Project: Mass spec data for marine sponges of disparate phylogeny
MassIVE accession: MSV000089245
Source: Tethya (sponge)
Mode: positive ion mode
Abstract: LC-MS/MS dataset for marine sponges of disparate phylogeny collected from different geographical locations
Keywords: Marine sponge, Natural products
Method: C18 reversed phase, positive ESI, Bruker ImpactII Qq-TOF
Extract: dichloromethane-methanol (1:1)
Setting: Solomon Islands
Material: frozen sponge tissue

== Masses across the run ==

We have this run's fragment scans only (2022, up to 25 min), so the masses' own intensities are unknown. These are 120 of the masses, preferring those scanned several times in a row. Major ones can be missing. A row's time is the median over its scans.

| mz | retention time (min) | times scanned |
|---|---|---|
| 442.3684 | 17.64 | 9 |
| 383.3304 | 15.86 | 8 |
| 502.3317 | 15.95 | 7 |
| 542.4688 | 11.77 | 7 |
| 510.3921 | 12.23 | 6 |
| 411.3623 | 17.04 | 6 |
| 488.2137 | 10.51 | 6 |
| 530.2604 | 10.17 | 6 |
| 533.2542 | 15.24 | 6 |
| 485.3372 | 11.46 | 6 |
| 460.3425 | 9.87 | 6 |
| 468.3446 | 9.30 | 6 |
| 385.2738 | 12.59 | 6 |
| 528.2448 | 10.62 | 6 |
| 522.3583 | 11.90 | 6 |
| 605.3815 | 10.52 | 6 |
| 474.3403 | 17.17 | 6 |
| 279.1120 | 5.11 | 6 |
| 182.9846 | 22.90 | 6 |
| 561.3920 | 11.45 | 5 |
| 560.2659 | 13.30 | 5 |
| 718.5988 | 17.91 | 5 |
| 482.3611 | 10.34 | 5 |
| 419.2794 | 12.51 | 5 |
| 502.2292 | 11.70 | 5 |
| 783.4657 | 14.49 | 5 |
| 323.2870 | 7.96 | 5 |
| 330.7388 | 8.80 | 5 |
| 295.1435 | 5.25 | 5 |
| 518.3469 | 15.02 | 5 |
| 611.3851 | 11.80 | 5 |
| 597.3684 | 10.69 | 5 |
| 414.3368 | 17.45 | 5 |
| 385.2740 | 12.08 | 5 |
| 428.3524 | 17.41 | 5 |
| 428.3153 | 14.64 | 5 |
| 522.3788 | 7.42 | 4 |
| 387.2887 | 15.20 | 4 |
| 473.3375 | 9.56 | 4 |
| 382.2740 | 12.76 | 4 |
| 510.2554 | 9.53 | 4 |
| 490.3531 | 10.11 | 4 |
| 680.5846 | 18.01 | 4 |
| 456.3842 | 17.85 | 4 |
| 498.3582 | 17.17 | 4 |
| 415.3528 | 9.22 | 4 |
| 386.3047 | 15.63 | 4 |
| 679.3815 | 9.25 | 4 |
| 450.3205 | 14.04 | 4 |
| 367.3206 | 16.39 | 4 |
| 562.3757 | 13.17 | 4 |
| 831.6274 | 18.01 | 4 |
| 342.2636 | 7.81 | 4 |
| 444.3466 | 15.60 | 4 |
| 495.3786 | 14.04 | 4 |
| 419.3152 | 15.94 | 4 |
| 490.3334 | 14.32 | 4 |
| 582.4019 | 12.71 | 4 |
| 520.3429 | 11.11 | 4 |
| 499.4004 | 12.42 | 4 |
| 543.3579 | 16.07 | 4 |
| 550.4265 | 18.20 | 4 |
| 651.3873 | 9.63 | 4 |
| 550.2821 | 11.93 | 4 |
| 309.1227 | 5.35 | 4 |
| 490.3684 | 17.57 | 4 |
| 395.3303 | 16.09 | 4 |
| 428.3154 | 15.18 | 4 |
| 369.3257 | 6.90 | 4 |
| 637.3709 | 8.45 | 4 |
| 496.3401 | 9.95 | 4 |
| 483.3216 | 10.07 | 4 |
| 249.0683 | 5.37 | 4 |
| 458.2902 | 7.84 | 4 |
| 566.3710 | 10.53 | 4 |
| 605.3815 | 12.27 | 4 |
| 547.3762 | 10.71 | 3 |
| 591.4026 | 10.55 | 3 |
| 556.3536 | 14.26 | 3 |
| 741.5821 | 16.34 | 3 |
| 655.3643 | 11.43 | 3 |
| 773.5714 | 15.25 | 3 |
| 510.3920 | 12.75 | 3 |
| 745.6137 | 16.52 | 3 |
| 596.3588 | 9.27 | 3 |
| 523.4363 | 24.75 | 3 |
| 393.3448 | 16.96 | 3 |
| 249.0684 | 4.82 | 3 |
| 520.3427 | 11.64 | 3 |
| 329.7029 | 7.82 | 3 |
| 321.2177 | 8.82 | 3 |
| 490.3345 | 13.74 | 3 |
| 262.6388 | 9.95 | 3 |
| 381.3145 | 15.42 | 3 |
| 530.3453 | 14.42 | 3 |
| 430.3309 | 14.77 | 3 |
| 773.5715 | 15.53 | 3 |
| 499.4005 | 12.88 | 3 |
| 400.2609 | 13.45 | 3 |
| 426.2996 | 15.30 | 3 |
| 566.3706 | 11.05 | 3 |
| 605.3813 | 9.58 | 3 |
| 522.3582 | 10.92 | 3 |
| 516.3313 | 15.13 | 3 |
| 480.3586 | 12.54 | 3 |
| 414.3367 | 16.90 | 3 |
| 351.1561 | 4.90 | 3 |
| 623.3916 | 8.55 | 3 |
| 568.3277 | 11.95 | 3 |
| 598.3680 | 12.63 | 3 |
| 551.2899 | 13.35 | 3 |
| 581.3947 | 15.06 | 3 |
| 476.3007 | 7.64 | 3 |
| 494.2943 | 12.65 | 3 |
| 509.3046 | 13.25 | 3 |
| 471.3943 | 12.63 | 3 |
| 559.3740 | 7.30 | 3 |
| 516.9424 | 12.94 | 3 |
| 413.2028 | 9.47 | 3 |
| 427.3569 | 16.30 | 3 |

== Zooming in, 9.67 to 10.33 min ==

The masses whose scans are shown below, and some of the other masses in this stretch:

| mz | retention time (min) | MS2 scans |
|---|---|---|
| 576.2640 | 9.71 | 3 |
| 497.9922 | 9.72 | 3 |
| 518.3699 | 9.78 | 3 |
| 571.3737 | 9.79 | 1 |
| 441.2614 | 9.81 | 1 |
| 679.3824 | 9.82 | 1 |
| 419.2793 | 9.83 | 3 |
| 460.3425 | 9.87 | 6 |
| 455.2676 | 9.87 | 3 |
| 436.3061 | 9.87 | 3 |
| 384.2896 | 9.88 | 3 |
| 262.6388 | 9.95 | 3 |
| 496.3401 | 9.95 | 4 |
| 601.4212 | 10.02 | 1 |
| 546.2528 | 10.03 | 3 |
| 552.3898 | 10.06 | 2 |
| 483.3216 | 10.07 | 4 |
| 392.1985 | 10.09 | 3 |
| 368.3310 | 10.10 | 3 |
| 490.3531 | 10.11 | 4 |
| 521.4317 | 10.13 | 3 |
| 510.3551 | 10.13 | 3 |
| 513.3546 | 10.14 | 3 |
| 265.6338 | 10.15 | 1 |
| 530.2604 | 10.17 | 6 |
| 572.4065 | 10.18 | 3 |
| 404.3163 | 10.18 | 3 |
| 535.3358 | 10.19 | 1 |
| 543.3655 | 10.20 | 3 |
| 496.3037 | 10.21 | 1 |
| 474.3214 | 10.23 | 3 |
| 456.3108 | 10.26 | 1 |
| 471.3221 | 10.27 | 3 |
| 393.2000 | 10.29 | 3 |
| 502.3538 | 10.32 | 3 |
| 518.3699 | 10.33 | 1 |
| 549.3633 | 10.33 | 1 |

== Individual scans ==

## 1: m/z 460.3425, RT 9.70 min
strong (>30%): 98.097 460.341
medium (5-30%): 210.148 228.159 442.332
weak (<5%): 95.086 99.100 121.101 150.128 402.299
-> The ion is C28H46NO4+. Estimated probability 1.00.
Peak assignments: 460.341 C28H46NO4+ precursor; 442.332 C28H44NO3+ loss of H2O; 402.299 C25H40NO3+ loss of C3H6O; 228.159 C12H22NO3+; 210.148 C12H20NO2+; 150.128 C10H16N+; 98.097 C6H12N+; 95.086 C7H11+

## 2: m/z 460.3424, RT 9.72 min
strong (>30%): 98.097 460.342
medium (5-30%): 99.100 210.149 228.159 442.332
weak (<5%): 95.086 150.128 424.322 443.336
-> The ion is C28H46NO4+. Estimated probability 1.00.
Peak assignments: 460.342 C28H46NO4+ precursor; 442.332 C28H44NO3+ loss of H2O; 424.322 C28H42NO2+ loss of 2 H2O; 228.159 C12H22NO3+; 210.149 C12H20NO2+; 150.128 C10H16N+; 98.097 C6H12N+; 95.086 C7H11+

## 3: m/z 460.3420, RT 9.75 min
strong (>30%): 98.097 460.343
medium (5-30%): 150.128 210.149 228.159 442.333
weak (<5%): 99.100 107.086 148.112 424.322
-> The ion is C28H46NO4+. Estimated probability 1.00.
Peak assignments: 460.343 C28H46NO4+ precursor; 442.333 C28H44NO3+ loss of H2O; 424.322 C28H42NO2+ loss of 2 H2O; 228.159 C12H22NO3+; 210.149 C12H20NO2+; 150.128 C10H16N+; 98.097 C6H12N+

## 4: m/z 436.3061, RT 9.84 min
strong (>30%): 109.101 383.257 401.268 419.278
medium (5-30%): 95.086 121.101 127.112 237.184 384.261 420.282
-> The ion is C25H42NO5+. Estimated probability 1.00.
Peak assignments: 419.278 C25H39O5+ loss of NH3; 401.268 C25H37O4+ loss of H2O + NH3; 383.257 C25H35O3+ loss of 2 H2O + NH3; 237.184 C15H25O2+ loss of C10H17NO3; 127.112 C8H15O+; 109.101 C8H13+; 95.086 C7H11+

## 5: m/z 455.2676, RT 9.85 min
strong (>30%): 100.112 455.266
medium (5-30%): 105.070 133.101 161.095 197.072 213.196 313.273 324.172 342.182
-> Fragments with one fitting formula: 105.070 C8H9+, 100.112 C6H14N+. Ranked ion formulas (unconfirmed): C22H39N4O4S+, score 0.08. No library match.

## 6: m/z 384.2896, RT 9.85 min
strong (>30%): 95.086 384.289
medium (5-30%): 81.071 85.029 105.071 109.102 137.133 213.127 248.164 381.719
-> C25H38NO2+; most likely C25H37NO2 as [M+H]+. No structure assigned. Estimated probability 0.85.
Peak assignments: 384.289 C25H38NO2+ precursor; 248.164 C15H22NO2+ loss of C10H16; 213.127 C15H17O+ loss of C10H21NO; 109.102 C8H13+; 105.071 C8H9+; 95.086 C7H11+; 85.029 C4H5O2+; 81.071 C6H9+

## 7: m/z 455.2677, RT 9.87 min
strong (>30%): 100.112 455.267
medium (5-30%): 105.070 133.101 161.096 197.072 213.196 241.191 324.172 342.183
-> Fragments with one fitting formula: 105.070 C8H9+, 100.112 C6H14N+. Ranked ion formulas (unconfirmed): C22H39N4O4S+, score 0.08. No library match.

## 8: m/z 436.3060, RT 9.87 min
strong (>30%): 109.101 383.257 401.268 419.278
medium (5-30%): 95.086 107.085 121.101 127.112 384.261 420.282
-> The ion is C25H42NO5+. Estimated probability 1.00.
Peak assignments: 419.278 C25H39O5+ loss of NH3; 401.268 C25H37O4+ loss of H2O + NH3; 383.257 C25H35O3+ loss of 2 H2O + NH3; 127.112 C8H15O+; 109.101 C8H13+; 107.085 C8H11+; 95.086 C7H11+

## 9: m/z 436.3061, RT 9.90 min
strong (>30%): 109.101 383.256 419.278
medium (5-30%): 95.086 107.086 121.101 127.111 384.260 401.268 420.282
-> The ion is C25H42NO5+. Estimated probability 1.00.
Peak assignments: 419.278 C25H39O5+ loss of NH3; 401.268 C25H37O4+ loss of H2O + NH3; 383.256 C25H35O3+ loss of 2 H2O + NH3; 127.111 C8H15O+; 109.101 C8H13+; 107.086 C8H11+; 95.086 C7H11+

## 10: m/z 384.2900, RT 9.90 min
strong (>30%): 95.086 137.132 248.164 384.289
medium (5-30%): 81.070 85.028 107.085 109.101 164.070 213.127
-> C25H38NO2+; most likely C25H37NO2 as [M+H]+. No structure assigned. Estimated probability 0.85.
Peak assignments: 384.289 C25H38NO2+ precursor; 248.164 C15H22NO2+ loss of C10H16; 213.127 C15H17O+ loss of C10H21NO; 164.070 C9H10NO2+; 109.101 C8H13+; 107.085 C8H11+; 95.086 C7H11+; 85.028 C4H5O2+; 81.070 C6H9+

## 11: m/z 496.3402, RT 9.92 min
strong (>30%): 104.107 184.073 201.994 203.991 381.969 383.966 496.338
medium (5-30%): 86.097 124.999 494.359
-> LPC 16:0, C24H50NO7P, [M+H]+; lysophosphatidylcholine by its class-specific fragments.
Peak assignments: 496.338 C24H51NO7P+ precursor; 184.073 C5H15NO4P+; 124.999 C2H6O4P+; 104.107 C5H14NO+; 86.097 C5H12N+

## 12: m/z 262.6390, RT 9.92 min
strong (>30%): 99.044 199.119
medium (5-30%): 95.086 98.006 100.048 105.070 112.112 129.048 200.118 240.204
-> No confident formula. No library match.

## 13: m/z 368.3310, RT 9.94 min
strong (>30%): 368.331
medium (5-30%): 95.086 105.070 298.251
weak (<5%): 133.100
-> Ion formula probably C26H42N+. Estimated probability 0.54.
Peak assignments: 368.331 C26H42N+ precursor; 298.251 C21H32N+ loss of C5H10; 105.070 C8H9+; 95.086 C7H11+

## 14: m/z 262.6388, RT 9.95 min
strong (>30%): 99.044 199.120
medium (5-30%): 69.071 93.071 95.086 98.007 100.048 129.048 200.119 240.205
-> No confident formula. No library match.

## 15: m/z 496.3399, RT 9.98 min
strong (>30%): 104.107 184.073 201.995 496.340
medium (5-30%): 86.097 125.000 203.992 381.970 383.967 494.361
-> Fragments are those of a lysophosphatidylcholine. Mass fits LPC 16:0, C24H50NO7P, as [M+H]+.
Peak assignments: 496.340 C24H51NO7P+ precursor; 184.073 C5H15NO4P+; 125.000 C2H6O4P+; 104.107 C5H14NO+; 86.097 C5H12N+

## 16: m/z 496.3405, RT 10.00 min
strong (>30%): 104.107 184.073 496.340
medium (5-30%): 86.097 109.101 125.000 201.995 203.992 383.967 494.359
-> Fragments are those of a lysophosphatidylcholine. Mass fits LPC 16:0, C24H50NO7P, as [M+H]+.
Peak assignments: 496.340 C24H51NO7P+ precursor; 184.073 C5H15NO4P+; 125.000 C2H6O4P+; 109.101 C8H13+; 104.107 C5H14NO+; 86.097 C5H12N+

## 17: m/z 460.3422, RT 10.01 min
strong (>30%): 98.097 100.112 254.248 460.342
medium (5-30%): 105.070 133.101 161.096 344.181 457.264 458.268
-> Ion formula probably C28H46NO4+. Estimated probability 0.52.
Peak assignments: 460.342 C28H46NO4+ precursor; 254.248 C16H32NO+; 161.096 C11H13O+; 105.070 C8H9+; 100.112 C6H14N+; 98.097 C6H12N+

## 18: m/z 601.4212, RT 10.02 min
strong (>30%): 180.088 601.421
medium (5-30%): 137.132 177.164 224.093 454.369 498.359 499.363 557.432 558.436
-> Precursor loses CO2 to 557.432. Ranked ion formulas (unconfirmed): C35H57N2O6+, score 0.10. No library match.

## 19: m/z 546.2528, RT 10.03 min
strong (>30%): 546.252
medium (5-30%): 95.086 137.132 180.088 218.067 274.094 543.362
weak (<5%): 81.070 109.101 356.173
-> Fragments with one fitting formula: 109.101 C8H13+, 95.086 C7H11+, 81.070 C6H9+. Ranked ion formulas (unconfirmed): C26H44NO7S2+, score 0.08. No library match.

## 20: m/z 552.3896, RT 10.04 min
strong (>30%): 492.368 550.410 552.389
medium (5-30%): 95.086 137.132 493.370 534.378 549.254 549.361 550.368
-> Precursor loses H2O to 534.378, C2H4O2 to 492.368. Fragments with one fitting formula: 95.086 C7H11+. No confident formula. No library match.

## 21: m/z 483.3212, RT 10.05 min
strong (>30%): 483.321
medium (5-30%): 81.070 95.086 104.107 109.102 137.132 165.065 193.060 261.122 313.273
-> Ion formula probably C29H43N2O4+. Estimated probability 0.84.
Peak assignments: 483.321 C29H43N2O4+ precursor; 313.273 C19H37O3+ loss of C10H6N2O; 261.122 C14H17N2O3+; 193.060 C9H9N2O3+; 165.065 C8H9N2O2+; 109.102 C8H13+; 104.107 C5H14NO+; 95.086 C7H11+; 81.070 C6H9+

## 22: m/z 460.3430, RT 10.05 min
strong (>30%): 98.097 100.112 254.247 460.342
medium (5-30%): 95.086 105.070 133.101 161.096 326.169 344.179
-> Ion formula probably C28H46NO4+. Estimated probability 0.52.
Peak assignments: 460.342 C28H46NO4+ precursor; 254.247 C16H32NO+; 161.096 C11H13O+; 105.070 C8H9+; 100.112 C6H14N+; 98.097 C6H12N+; 95.086 C7H11+

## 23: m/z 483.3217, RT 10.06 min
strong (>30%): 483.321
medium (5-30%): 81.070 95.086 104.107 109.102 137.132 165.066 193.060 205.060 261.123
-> Ion formula probably C29H43N2O4+. Estimated probability 0.84.
Peak assignments: 483.321 C29H43N2O4+ precursor; 261.123 C14H17N2O3+; 205.060 C10H9N2O3+; 193.060 C9H9N2O3+; 165.066 C8H9N2O2+; 109.102 C8H13+; 104.107 C5H14NO+; 95.086 C7H11+; 81.070 C6H9+

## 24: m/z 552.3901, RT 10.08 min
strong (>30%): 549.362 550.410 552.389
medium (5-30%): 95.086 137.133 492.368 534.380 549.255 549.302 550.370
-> Precursor loses C2H4O2 to 492.368. Fragments with one fitting formula: 95.086 C7H11+. No confident formula. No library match.

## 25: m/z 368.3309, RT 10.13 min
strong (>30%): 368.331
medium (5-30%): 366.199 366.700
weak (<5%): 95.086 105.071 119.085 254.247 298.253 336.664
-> Fragments with one fitting formula: 119.085 C9H11+, 105.071 C8H9+, 95.086 C7H11+. No confident formula. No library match.

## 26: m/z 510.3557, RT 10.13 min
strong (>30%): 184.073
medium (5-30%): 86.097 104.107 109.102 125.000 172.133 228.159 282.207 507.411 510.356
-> Level 3: LPC 17:0 | C25H52NO7P | [M+H]+.
Peak assignments: 510.356 C25H53NO7P+ precursor; 228.159 C12H22NO3+; 184.073 C5H15NO4P+; 172.133 C9H18NO2+; 125.000 C2H6O4P+; 109.102 C8H13+; 104.107 C5H14NO+; 86.097 C5H12N+

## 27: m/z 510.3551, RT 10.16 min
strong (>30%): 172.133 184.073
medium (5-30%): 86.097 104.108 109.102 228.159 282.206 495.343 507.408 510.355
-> Lipid: LPC 17:0 (C25H52NO7P, [M+H]+).
Peak assignments: 510.355 C25H53NO7P+ precursor; 228.159 C12H22NO3+; 184.073 C5H15NO4P+; 172.133 C9H18NO2+; 109.102 C8H13+; 104.108 C5H14NO+; 86.097 C5H12N+

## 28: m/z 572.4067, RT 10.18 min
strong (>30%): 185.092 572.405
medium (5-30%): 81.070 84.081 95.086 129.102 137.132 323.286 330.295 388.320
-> Fragments with one fitting formula: 95.086 C7H11+, 84.081 C5H10N+, 81.070 C6H9+. No confident formula. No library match.

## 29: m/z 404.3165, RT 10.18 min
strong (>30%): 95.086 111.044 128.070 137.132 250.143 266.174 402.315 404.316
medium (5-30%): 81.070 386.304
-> The ion is C25H42NO3+. Estimated probability 0.99.
Peak assignments: 404.316 C25H42NO3+ precursor; 386.304 C25H40NO2+ loss of H2O; 266.174 C15H24NO3+ loss of C10H18; 250.143 C14H20NO3+ loss of C11H22; 128.070 C6H10NO2+; 111.044 C6H7O2+; 95.086 C7H11+; 81.070 C6H9+

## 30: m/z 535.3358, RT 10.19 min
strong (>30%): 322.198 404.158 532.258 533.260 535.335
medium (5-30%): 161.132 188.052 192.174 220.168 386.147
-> Ion formula probably C27H48N2NaO7+. Another ion of the same compound would help confirm this. Estimated probability 0.71.
Peak assignments: 535.335 C27H48N2NaO7+ precursor; 322.198 C16H29NNaO4+; 192.174 C13H22N+; 188.052 C5H11NNaO5+; 161.132 C12H17+

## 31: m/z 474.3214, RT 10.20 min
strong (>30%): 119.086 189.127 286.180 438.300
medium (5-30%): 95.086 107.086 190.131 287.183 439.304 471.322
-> The ion is C28H44NO5+. Estimated probability 0.95.
Peak assignments: 438.300 C28H40NO3+ loss of 2 H2O; 286.180 C18H24NO2+ loss of C10H20O3; 189.127 C13H17O+; 119.086 C9H11+; 107.086 C8H11+; 95.086 C7H11+

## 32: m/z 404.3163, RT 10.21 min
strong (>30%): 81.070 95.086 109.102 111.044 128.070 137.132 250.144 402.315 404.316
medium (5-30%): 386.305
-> The ion is C25H42NO3+. Estimated probability 0.99.
Peak assignments: 404.316 C25H42NO3+ precursor; 386.305 C25H40NO2+ loss of H2O; 250.144 C14H20NO3+ loss of C11H22; 128.070 C6H10NO2+; 111.044 C6H7O2+; 109.102 C8H13+; 95.086 C7H11+; 81.070 C6H9+

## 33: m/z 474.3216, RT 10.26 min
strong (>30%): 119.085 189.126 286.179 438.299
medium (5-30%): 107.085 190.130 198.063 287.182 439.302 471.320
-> The ion is C28H44NO5+. Estimated probability 0.95.
Peak assignments: 438.299 C28H40NO3+ loss of 2 H2O; 286.179 C18H24NO2+ loss of C10H20O3; 189.126 C13H17O+; 119.085 C9H11+; 107.085 C8H11+

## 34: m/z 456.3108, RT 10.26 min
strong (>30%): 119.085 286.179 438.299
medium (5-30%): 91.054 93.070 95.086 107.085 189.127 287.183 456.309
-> The ion is C28H42NO4+. Estimated probability 0.99.
Peak assignments: 456.309 C28H42NO4+ precursor; 438.299 C28H40NO3+ loss of H2O; 286.179 C18H24NO2+ loss of C10H18O2; 189.127 C13H17O+; 119.085 C9H11+; 107.085 C8H11+; 95.086 C7H11+; 93.070 C7H9+; 91.054 C7H7+

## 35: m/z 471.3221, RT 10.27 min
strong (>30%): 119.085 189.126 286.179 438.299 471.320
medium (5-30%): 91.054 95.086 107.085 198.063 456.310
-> Fragments with one fitting formula: 119.085 C9H11+, 107.085 C8H11+, 95.086 C7H11+, 91.054 C7H7+. Ranked ion formulas (unconfirmed): C28H43N2O4+, score 0.32. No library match.

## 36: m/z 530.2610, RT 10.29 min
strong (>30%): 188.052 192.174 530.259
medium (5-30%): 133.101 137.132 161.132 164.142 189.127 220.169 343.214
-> Fragments with one fitting formula: 161.132 C12H17+. No confident formula. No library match.

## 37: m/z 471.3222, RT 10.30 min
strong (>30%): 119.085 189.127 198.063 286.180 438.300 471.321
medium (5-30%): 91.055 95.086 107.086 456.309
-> Ion formula probably C24H49NaO5P+. Another ion of the same compound would help confirm this. Estimated probability 0.51.
Peak assignments: 471.321 C24H49NaO5P+ precursor; 189.127 C13H17O+; 119.085 C9H11+; 107.086 C8H11+; 95.086 C7H11+; 91.055 C7H7+

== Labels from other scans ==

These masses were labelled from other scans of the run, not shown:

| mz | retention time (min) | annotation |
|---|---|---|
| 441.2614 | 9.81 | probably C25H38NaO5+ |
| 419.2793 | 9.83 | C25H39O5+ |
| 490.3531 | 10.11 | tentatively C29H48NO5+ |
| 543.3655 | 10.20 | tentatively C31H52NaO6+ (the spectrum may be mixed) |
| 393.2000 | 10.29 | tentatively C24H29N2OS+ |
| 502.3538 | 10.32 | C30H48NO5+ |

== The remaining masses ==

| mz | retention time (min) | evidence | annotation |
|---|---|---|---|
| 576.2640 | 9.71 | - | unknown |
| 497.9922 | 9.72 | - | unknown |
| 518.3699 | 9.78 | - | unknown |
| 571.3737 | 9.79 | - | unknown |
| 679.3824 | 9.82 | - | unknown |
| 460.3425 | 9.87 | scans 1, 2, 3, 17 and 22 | C28H46NO4+ |
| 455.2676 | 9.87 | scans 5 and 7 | unknown |
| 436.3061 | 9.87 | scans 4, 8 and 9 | C25H42NO5+ |
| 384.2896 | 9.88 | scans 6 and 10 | probably C25H37NO2 [M+H]+ |
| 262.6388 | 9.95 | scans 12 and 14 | unknown |
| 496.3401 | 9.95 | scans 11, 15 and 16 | LPC 16:0, C24H50NO7P [M+H]+ |
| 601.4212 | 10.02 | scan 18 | unknown |
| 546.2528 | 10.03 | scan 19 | unknown |
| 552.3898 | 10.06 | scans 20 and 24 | unknown |
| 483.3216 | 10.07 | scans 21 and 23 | tentatively C29H43N2O4+ |
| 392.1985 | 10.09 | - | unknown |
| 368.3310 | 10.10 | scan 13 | tentatively C26H42N+ |
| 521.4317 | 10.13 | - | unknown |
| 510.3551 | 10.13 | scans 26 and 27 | LPC 17:0, C25H52NO7P [M+H]+ |
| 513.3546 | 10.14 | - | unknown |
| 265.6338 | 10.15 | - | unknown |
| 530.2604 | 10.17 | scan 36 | unknown |
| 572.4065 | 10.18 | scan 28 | unknown |
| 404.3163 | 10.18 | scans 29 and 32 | C25H42NO3+ |
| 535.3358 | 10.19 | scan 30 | tentatively C27H48N2NaO7+ |
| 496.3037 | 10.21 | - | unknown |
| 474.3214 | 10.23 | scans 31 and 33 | C28H44NO5+ |
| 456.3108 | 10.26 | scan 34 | C28H42NO4+ |
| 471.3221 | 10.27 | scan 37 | tentatively C24H49NaO5P+ |
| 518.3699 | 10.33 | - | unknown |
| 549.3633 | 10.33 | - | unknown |